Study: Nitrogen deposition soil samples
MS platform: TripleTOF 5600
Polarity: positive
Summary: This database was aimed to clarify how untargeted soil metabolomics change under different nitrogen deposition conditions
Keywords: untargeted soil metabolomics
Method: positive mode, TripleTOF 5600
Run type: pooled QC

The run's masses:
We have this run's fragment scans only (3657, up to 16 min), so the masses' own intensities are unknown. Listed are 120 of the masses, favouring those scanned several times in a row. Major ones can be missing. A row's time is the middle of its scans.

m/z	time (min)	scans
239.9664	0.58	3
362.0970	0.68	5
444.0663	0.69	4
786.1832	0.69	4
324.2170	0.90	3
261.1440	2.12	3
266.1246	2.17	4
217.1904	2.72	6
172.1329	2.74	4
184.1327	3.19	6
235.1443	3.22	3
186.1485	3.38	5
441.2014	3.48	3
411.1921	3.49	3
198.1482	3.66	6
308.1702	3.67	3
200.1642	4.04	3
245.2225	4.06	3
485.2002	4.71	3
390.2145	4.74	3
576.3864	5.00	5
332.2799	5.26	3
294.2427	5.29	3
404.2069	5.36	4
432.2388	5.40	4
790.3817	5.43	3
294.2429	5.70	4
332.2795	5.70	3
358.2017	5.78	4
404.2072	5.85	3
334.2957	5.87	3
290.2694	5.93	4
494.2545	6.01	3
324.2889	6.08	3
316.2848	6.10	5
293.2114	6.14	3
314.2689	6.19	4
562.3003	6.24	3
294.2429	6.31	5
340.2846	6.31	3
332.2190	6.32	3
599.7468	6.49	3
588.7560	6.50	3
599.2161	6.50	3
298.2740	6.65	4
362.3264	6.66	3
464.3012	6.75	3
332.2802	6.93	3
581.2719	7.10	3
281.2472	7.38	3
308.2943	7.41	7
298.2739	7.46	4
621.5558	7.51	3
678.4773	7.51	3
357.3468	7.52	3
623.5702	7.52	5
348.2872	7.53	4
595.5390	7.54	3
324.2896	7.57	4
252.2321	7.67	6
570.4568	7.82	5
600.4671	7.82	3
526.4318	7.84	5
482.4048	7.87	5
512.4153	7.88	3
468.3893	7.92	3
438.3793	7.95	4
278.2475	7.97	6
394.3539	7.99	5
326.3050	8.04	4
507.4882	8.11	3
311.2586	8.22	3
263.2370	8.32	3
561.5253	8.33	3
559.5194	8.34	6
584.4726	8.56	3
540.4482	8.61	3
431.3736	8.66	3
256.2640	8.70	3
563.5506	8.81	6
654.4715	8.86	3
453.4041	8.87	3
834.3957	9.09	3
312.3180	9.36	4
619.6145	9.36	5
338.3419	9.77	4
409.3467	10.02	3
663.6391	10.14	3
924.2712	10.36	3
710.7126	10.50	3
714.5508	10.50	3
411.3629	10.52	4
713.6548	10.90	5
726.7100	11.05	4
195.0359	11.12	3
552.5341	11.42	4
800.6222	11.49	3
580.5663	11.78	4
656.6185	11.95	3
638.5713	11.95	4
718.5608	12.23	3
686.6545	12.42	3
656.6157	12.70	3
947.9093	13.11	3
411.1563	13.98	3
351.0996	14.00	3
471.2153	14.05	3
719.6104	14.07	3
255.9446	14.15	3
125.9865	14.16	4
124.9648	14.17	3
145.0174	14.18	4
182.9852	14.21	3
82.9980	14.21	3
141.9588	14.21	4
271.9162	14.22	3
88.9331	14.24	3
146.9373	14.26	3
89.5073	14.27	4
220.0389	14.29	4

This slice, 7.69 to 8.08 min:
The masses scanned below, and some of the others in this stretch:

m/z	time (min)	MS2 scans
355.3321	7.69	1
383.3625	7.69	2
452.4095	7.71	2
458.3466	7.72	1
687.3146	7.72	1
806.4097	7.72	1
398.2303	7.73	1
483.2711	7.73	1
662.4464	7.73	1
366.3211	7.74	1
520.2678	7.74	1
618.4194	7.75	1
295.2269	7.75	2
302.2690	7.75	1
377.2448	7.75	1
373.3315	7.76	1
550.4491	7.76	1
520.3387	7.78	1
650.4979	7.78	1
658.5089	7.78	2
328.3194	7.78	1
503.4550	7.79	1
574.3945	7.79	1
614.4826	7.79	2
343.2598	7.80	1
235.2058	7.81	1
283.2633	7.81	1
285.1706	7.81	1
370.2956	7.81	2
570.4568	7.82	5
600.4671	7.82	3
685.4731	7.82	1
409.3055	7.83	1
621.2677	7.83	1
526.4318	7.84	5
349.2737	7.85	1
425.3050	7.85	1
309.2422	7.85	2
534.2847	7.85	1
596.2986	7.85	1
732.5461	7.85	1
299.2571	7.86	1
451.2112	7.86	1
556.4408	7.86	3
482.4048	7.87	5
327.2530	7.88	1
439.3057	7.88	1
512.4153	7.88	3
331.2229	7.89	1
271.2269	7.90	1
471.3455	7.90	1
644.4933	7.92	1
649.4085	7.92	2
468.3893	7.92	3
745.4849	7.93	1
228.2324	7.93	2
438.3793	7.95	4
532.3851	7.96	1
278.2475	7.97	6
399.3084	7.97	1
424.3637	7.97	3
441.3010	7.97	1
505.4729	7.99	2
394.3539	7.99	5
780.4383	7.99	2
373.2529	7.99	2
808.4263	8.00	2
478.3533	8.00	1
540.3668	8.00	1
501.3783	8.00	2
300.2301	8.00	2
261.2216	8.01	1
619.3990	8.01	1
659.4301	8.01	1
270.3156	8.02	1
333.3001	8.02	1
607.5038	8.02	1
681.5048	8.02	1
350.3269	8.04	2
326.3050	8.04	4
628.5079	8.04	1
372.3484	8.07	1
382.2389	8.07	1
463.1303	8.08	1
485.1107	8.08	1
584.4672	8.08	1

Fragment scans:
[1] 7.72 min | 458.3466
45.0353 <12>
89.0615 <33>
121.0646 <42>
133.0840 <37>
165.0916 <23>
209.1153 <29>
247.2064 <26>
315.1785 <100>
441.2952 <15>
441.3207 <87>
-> [M+NH4]+ of C25H44O6; a weak lead is CCCCCCC(C)(C)c1ccc(OCCOCCOCCOCCOCCO)cc1 or something close to it. Class: Benzene and substituted derivatives.
Candidates for C25H44O6 [M+NH4]+, with the chance of each:
- CCCCCCC(C)(C)c1ccc(OCCOCCOCCOCCOCCO)cc1 (0.27)
- CCCCCCCCCc1ccc(OCCOCCOCCOCCOCCO)cc1 (0.12)
- CCC(C)CCC(CC)c1ccc(OCCOCCOCCOCCOCCO)cc1 (0.03)
- not listed (0.58)
Peak assignments:
- m/z 121.0646 C8H9O+
- m/z 165.0916 C10H13O2+
- m/z 247.2064 C17H27O+
- m/z 315.1785 C16H27O6+
- m/z 441.3207 C25H45O6+

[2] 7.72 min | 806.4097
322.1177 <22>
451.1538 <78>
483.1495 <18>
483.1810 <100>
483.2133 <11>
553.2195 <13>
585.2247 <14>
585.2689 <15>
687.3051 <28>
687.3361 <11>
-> Ion formula probably C45H60NO12+.
Peak assignments:
- m/z 483.1495 C22H27O12+
- m/z 483.1810 C30H27O6+
- m/z 483.2133 C23H33NO10+•
- m/z 553.2195 C26H35NO12+•
- m/z 585.2247 C30H35NO11+•
- m/z 585.2689 C32H41O10+
- m/z 687.3051 C39H45NO10+•

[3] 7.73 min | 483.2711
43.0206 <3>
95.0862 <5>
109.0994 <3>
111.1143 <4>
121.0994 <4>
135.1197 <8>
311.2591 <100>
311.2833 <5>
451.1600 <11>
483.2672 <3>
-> Ion C22H44O9P+, likely [M+H]+ of C22H43O9P; structure open. Class: Glycerophospholipids. This scan alone may not settle the call.
Peak assignments:
- m/z 95.0862 C7H11+
- m/z 311.2591 C19H35O3+
- m/z 483.2672 precursor

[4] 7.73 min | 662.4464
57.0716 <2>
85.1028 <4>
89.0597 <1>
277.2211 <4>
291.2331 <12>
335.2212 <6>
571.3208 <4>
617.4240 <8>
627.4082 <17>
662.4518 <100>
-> Precursor loses H2O + NH3 to 627.4082, CH3NO to 617.4240. Small ions: 89.0597 C4H9O2+. Formula: undetermined. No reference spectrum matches.

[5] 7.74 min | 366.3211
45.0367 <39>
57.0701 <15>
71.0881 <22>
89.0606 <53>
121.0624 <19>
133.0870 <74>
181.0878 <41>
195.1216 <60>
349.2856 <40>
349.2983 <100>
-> Ion C19H44NO5+, likely [M+NH4]+ of C19H40O5; structure open.

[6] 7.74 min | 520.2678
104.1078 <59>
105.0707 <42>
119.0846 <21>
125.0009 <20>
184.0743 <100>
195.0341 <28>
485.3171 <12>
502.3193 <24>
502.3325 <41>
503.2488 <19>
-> Small ions: 105.0707 C8H9+, 104.1078 C5H14NO+. Formula: undetermined. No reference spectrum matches.

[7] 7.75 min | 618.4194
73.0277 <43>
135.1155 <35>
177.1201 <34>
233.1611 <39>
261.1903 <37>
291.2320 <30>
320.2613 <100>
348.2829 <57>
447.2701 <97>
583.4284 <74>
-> Small ions: 73.0277 C3H5O2+. Formula: undetermined. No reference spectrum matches.

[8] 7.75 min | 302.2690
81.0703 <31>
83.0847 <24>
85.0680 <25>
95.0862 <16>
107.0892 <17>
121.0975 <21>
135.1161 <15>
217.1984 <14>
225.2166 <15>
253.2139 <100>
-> Ion formula probably C17H36NO3+. This scan alone may not settle the call.

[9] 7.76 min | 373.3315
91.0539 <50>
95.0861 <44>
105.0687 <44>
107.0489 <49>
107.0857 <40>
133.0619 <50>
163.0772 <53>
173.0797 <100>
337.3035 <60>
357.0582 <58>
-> Ion formula probably C22H45O4+.

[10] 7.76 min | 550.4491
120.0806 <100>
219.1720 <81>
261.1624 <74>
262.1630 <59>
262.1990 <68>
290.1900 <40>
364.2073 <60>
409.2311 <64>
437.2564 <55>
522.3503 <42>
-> Small ions: 120.0806 C8H10N+. Formula: undetermined. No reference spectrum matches.

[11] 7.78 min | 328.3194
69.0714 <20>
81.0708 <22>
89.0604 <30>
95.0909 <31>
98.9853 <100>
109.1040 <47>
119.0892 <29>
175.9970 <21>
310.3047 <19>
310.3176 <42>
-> Composition C20H42NO2+; not identified further. This scan alone may not settle the call. Much of the strong signal is not assigned to this ion.

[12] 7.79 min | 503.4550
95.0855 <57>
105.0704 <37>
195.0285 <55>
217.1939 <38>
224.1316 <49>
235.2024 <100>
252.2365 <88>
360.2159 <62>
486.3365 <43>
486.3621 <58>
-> Small ions: 105.0704 C8H9+, 95.0855 C7H11+. Formula: undetermined. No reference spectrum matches.

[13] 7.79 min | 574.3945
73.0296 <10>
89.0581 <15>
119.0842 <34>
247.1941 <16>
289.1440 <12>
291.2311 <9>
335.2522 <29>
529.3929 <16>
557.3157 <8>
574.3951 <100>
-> Small ions: 73.0296 C3H5O2+. Formula: undetermined. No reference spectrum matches.

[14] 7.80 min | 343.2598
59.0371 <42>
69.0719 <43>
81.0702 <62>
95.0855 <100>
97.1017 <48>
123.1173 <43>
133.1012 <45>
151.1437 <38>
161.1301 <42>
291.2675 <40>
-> Small ions: 133.1012 C10H13+, 123.1173 C9H15+, 97.1017 C7H13+, 95.0855 C7H11+, 81.0702 C6H9+. Formula: undetermined. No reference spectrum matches.

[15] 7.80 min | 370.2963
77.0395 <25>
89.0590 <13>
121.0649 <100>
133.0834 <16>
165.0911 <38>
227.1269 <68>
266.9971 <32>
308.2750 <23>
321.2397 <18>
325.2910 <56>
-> Ion C21H40NO4+, likely [M+NH4]+ of C21H36O4; structure open.
Peak assignments:
- m/z 77.0395 C6H5+
- m/z 121.0649 C8H9O+
- m/z 165.0911 C10H13O2+
- m/z 227.1269 C12H19O4+

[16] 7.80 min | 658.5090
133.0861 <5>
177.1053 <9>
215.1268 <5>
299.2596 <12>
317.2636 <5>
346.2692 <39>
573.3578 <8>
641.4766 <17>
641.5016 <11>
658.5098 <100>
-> [M+NH4]+ of C33H68O11; a weak lead is C13-Alcohol-10-ethoxylate, CCCCCCCCCCCCCOCCOCCOCCOCCOCCOCCOCCOCCOCCOCCO or something close to it. Class: Organooxygen compounds. This scan alone may not settle the call.
Candidates for C33H68O11 [M+NH4]+, with the chance of each:
- C13-Alcohol-10-ethoxylate, CCCCCCCCCCCCCOCCOCCOCCOCCOCCOCCOCCOCCOCCOCCO (0.33)
- CC(C)CCCCCCCCCCOCCOCCOCCOCCOCCOCCOCCOCCOCCOCCO (0.06)
- not listed (0.61)
Peak assignments:
- m/z 133.0861 C6H13O3+
- m/z 215.1268 C11H19O4+
- m/z 299.2596 C18H35O3+
- m/z 658.5098 precursor

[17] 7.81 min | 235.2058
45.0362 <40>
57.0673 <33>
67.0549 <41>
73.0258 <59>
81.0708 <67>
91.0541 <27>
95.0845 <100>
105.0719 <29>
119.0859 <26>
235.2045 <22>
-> Composition C16H27O+; not identified further.
Peak assignments:
- m/z 67.0549 C5H7+
- m/z 81.0708 C6H9+
- m/z 91.0541 C7H7+
- m/z 95.0845 C7H11+
- m/z 119.0859 C9H11+
- m/z 235.2045 precursor

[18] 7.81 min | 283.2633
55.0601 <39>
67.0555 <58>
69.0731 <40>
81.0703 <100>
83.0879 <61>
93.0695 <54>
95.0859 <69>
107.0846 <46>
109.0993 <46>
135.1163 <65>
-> Composition C18H35O2+; not identified further.

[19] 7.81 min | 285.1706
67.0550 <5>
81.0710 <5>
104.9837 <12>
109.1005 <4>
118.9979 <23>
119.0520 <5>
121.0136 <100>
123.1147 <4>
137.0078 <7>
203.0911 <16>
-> Tentative formulas, best first: C15H25O5+, score 0.57; C16H29S2+, score 0.10. If right, neutral C15H24O5, [M+H]+. Assuming C15H25O5+: fragments: 203.0911 C9H15O5+, 121.0136 C3H5O5+, 118.9979 C3H3O5+, 109.1005 C8H13+, 81.0710 C6H9+, 67.0550 C5H7+. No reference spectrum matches.

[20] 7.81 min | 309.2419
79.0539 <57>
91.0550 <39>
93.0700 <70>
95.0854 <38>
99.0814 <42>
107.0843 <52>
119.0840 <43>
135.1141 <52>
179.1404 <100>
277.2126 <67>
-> Composition C19H33O3+; not identified further. This scan alone may not settle the call.

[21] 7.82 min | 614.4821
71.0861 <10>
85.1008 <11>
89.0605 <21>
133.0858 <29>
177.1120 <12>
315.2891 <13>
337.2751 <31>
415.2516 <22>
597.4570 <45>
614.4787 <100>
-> Precursor loses NH3 to 597.4570. Small ions: 89.0605 C4H9O2+, 85.1008 C6H13+, 71.0861 C5H11+. Formula: undetermined. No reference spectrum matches. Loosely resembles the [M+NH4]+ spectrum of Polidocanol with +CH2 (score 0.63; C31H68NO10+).

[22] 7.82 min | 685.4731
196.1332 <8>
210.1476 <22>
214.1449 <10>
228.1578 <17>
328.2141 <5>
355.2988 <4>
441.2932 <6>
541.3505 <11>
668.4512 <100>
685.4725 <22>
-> [M+NH4]+ of C35H61N3O9; a weak lead is CCC(C)C1C(=O)OC(C(C)C)C(=O)N(C)C(CC(C)C)C(=O)OC(C(C)C)C(=O)N(C)C(C(C)C)C(=O)OC(C(C)C)C(=O)N1C or something close to it.
Candidates for C35H61N3O9 [M+NH4]+, with the chance of each:
- Enniatin A1, CCC(C)C1C(=O)OC(C(C)C)C(=O)N(C)C(C(C)CC)C(=O)OC(C(C)C)C(=O)N(C)C(C(C)C)C(=O)OC(C(C)C)C(=O)N1C (0.07)
- CCC(C)C1C(=O)OC(C(C)C)C(=O)N(C)C(CC(C)C)C(=O)OC(C(C)C)C(=O)N(C)C(C(C)C)C(=O)OC(C(C)C)C(=O)N1C (0.07)
- CCC(C)C1OC(=O)C(C(C)C)N(C)C(=O)C(C(C)C)OC(=O)C(CC(C)C)N(C)C(=O)C(C(C)C)OC(=O)C(C(C)C)N(C)C1=O (0.05)
- CCC(C)C1OC(=O)C(C(C)C)N(C)C(=O)C(C(C)C)OC(=O)C(C(C)C)N(C)C(=O)C(C(C)C)OC(=O)C(CC(C)C)N(C)C1=O (0.05)
- not listed (0.76)
Peak assignments:
- m/z 196.1332 C11H18NO2+
- m/z 214.1449 C11H20NO3+
- m/z 668.4512 C35H62N3O9+
- m/z 685.4725 precursor

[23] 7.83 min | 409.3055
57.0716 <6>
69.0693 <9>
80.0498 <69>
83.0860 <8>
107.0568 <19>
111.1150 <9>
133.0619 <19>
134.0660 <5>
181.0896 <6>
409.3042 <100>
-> Tentative formulas, best first: C23H41N2O4+, score 0.62. If right, neutral C23H40N2O4, [M+H]+. Assuming C23H41N2O4+: fragment formulas: 133.0619 C4H9N2O3+, 83.0860 C6H11+, 80.0498 C5H6N+, 69.0693 C5H9+. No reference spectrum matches.

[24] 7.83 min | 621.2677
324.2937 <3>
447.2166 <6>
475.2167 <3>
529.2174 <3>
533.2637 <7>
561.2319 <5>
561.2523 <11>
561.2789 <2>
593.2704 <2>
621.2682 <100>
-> Precursor loses CO to 593.2704. Formula: undetermined. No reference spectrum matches.

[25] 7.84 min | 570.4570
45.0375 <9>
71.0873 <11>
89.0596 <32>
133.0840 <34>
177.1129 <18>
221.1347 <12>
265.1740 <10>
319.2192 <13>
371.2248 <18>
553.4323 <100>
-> Ion C29H64NO9+, likely [M+NH4]+ of C29H60O9; structure open. Class: Organooxygen compounds. This scan alone may not settle the call.
Candidates for C29H60O9 [M+NH4]+, with the chance of each:
- CCCCCCCCCCCCCOCCOCCOCCOCCOCCOCCOCCOCCO (0.34)
- CC(C)CCCCCCCCCCOCCOCCOCCOCCOCCOCCOCCOCCO (0.06)
- not listed (0.60)
Peak assignments:
- m/z 89.0596 C4H9O2+
- m/z 177.1129 C8H17O4+
- m/z 553.4323 C29H61O9+

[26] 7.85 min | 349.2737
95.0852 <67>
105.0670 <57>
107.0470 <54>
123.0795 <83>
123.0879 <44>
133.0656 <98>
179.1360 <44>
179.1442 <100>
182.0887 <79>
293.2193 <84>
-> Small ions: 95.0852 C7H11+. Formula: undetermined. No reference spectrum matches.

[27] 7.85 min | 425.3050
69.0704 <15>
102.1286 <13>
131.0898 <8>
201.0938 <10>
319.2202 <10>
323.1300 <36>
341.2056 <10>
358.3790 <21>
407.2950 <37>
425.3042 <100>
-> Ion formula probably C28H41O3+.

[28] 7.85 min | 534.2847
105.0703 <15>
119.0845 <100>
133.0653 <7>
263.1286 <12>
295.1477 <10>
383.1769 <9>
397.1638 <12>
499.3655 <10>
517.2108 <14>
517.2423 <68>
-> Ion formula probably C32H40NO6+. Another ion of the same compound would help confirm this.
Peak assignments:
- m/z 105.0703 C8H9+
- m/z 119.0845 C9H11+
- m/z 133.0653 C9H9O+
- m/z 263.1286 C15H19O4+
- m/z 295.1477 C23H19+
- m/z 397.1638 C23H25O6+

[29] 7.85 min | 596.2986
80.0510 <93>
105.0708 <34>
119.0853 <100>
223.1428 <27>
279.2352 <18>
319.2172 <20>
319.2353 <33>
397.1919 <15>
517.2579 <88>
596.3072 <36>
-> Small ions: 119.0853 C9H11+, 105.0708 C8H9+. Formula: undetermined. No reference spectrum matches.

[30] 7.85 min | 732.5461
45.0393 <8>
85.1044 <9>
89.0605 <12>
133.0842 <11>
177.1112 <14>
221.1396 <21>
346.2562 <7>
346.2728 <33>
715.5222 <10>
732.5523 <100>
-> Ion formula probably C36H78NO13+.
Peak assignments:
- m/z 89.0605 C4H9O2+
- m/z 177.1112 C8H17O4+
- m/z 221.1396 C10H21O5+
- m/z 346.2728 C22H36NO2+
- m/z 715.5222 C36H75O13+
- m/z 732.5523 precursor

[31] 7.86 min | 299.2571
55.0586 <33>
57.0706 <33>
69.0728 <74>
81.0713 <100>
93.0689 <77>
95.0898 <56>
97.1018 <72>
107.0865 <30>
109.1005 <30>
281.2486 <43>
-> Composition C18H35O3+; not identified further.

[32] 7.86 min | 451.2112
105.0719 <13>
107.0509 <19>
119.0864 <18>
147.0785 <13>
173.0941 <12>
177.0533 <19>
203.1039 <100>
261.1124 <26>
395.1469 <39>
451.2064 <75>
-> Precursor loses C4H8 to 395.1469. Small ions: 119.0864 C9H11+. Formula: undetermined. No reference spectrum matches.

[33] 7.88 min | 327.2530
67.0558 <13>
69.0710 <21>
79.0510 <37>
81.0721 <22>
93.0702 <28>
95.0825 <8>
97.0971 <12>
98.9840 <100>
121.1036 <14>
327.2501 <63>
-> Small ions: 93.0702 C7H9+, 69.0710 C5H9+. Formula: undetermined. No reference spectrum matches.

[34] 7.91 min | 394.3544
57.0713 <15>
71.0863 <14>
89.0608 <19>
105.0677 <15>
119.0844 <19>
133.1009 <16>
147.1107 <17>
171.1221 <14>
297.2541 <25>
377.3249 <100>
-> Ion formula probably C21H48NO5+. This scan alone may not settle the call.
Candidates for C21H44O5 [M+NH4]+, with the chance of each:
- 2-[2-[2-(2-tridecoxyethoxy)ethoxy]ethoxy]ethanol, CCCCCCCCCCCCCOCCOCCOCCOCCO (0.24)
- 2-[2-[2-[2-(11-methyldodecoxy)ethoxy]ethoxy]ethoxy]ethanol, CC(C)CCCCCCCCCCOCCOCCOCCOCCO (0.04)
- not listed (0.72)
Peak assignments:
- m/z 71.0863 C5H11+
- m/z 133.1009 C10H13+
- m/z 377.3249 C21H45O5+

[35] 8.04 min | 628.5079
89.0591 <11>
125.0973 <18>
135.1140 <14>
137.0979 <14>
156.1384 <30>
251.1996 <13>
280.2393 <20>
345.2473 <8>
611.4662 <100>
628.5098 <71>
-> Small ions: 125.0973 C8H13O+, 89.0591 C4H9O2+. Formula: undetermined. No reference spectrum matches.

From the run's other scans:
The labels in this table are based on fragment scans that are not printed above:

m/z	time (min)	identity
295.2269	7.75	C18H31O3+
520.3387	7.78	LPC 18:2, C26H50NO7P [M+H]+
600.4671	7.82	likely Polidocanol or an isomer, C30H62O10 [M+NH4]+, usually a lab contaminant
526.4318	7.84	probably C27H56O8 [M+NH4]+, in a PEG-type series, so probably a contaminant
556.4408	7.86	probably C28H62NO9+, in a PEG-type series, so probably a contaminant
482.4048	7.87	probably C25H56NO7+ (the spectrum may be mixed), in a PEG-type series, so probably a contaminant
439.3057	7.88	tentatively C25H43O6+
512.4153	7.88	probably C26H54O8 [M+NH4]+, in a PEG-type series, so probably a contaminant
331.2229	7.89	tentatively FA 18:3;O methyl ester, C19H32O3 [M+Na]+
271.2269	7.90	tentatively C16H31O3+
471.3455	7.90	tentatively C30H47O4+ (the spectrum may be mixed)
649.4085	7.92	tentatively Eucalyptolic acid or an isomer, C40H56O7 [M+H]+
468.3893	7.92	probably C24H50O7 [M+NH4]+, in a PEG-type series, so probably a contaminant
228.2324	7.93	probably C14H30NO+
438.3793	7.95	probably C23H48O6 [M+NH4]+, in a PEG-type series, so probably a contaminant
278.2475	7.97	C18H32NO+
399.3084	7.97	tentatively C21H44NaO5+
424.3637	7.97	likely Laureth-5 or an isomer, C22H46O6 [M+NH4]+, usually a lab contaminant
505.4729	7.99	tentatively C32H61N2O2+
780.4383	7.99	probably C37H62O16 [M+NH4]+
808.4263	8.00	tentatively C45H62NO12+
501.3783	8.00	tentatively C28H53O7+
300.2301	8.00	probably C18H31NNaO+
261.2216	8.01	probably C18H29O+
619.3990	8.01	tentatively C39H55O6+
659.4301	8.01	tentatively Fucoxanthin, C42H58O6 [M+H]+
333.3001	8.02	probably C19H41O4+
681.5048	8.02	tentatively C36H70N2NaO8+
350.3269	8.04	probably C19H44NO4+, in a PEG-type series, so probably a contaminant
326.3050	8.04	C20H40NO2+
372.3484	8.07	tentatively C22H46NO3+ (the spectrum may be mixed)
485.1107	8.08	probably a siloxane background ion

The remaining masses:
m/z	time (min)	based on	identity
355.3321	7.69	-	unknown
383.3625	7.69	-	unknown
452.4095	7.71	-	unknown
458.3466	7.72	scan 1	tentatively CCCCCCC(C)(C)c1ccc(OCCOCCOCCOCCOCCO)cc1 or an isomer, C25H44O6 [M+NH4]+, usually a lab contaminant
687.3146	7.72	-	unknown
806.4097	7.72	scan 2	tentatively C45H60NO12+
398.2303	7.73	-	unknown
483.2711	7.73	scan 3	probably C22H43O9P [M+H]+
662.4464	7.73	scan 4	unknown
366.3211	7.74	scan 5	probably C19H40O5 [M+NH4]+, in a PEG-type series, so probably a contaminant
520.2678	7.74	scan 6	unknown
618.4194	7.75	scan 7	unknown
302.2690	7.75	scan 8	tentatively C17H36NO3+
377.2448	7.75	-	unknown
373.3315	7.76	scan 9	tentatively C22H45O4+
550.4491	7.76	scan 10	unknown
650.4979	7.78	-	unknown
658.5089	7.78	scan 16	tentatively C13-Alcohol-10-ethoxylate or an isomer, C33H68O11 [M+NH4]+, usually a lab contaminant
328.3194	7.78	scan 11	probably C20H42NO2+ (the spectrum may be mixed)
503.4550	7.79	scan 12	unknown
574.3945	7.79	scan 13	unknown
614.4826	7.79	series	probably a PEG-type polymer or detergent, in a series 44.026 Da apart in neutral mass
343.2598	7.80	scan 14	unknown
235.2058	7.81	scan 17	C16H27O+
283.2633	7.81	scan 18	probably C18H35O2+
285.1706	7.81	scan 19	unknown
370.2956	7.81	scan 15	probably C21H36O4 [M+NH4]+
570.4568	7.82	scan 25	probably C29H60O9 [M+NH4]+, in a PEG-type series, so probably a contaminant
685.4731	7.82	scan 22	tentatively CCC(C)C1C(=O)OC(C(C)C)C(=O)N(C)C(CC(C)C)C(=O)OC(C(C)C)C(=O)N(C)C(C(C)C)C(=O)OC(C(C)C)C(=O)N1C or an isomer, C35H61N3O9 [M+NH4]+
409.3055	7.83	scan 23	unknown
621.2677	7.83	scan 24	unknown
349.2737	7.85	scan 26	unknown
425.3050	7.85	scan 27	tentatively C28H41O3+
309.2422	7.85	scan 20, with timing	probably [M+H]+ of the molecule that gives 331.2229 (tentatively FA 18:3;O methyl ester)
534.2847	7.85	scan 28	tentatively C32H40NO6+
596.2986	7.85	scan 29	unknown
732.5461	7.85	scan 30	tentatively C36H78NO13+
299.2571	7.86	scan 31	probably C18H35O3+
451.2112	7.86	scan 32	unknown
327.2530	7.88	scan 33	unknown
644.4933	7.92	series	probably a PEG-type polymer or detergent, in a series 44.026 Da apart in neutral mass
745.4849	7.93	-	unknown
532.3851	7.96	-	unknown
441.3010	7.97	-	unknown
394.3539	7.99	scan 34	tentatively C21H48NO5+, in a PEG-type series, so probably a contaminant
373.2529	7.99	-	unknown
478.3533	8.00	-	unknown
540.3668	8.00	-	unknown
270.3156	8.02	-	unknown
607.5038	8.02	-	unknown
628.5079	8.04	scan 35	unknown
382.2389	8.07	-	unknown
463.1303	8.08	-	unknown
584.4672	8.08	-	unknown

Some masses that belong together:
- At 7.89 min, 2 masses probably come from one molecule, tentatively FA 18:3;O methyl ester (C19H32O3): 331.2229 [M+Na]+ and 309.2422 [M+H]+.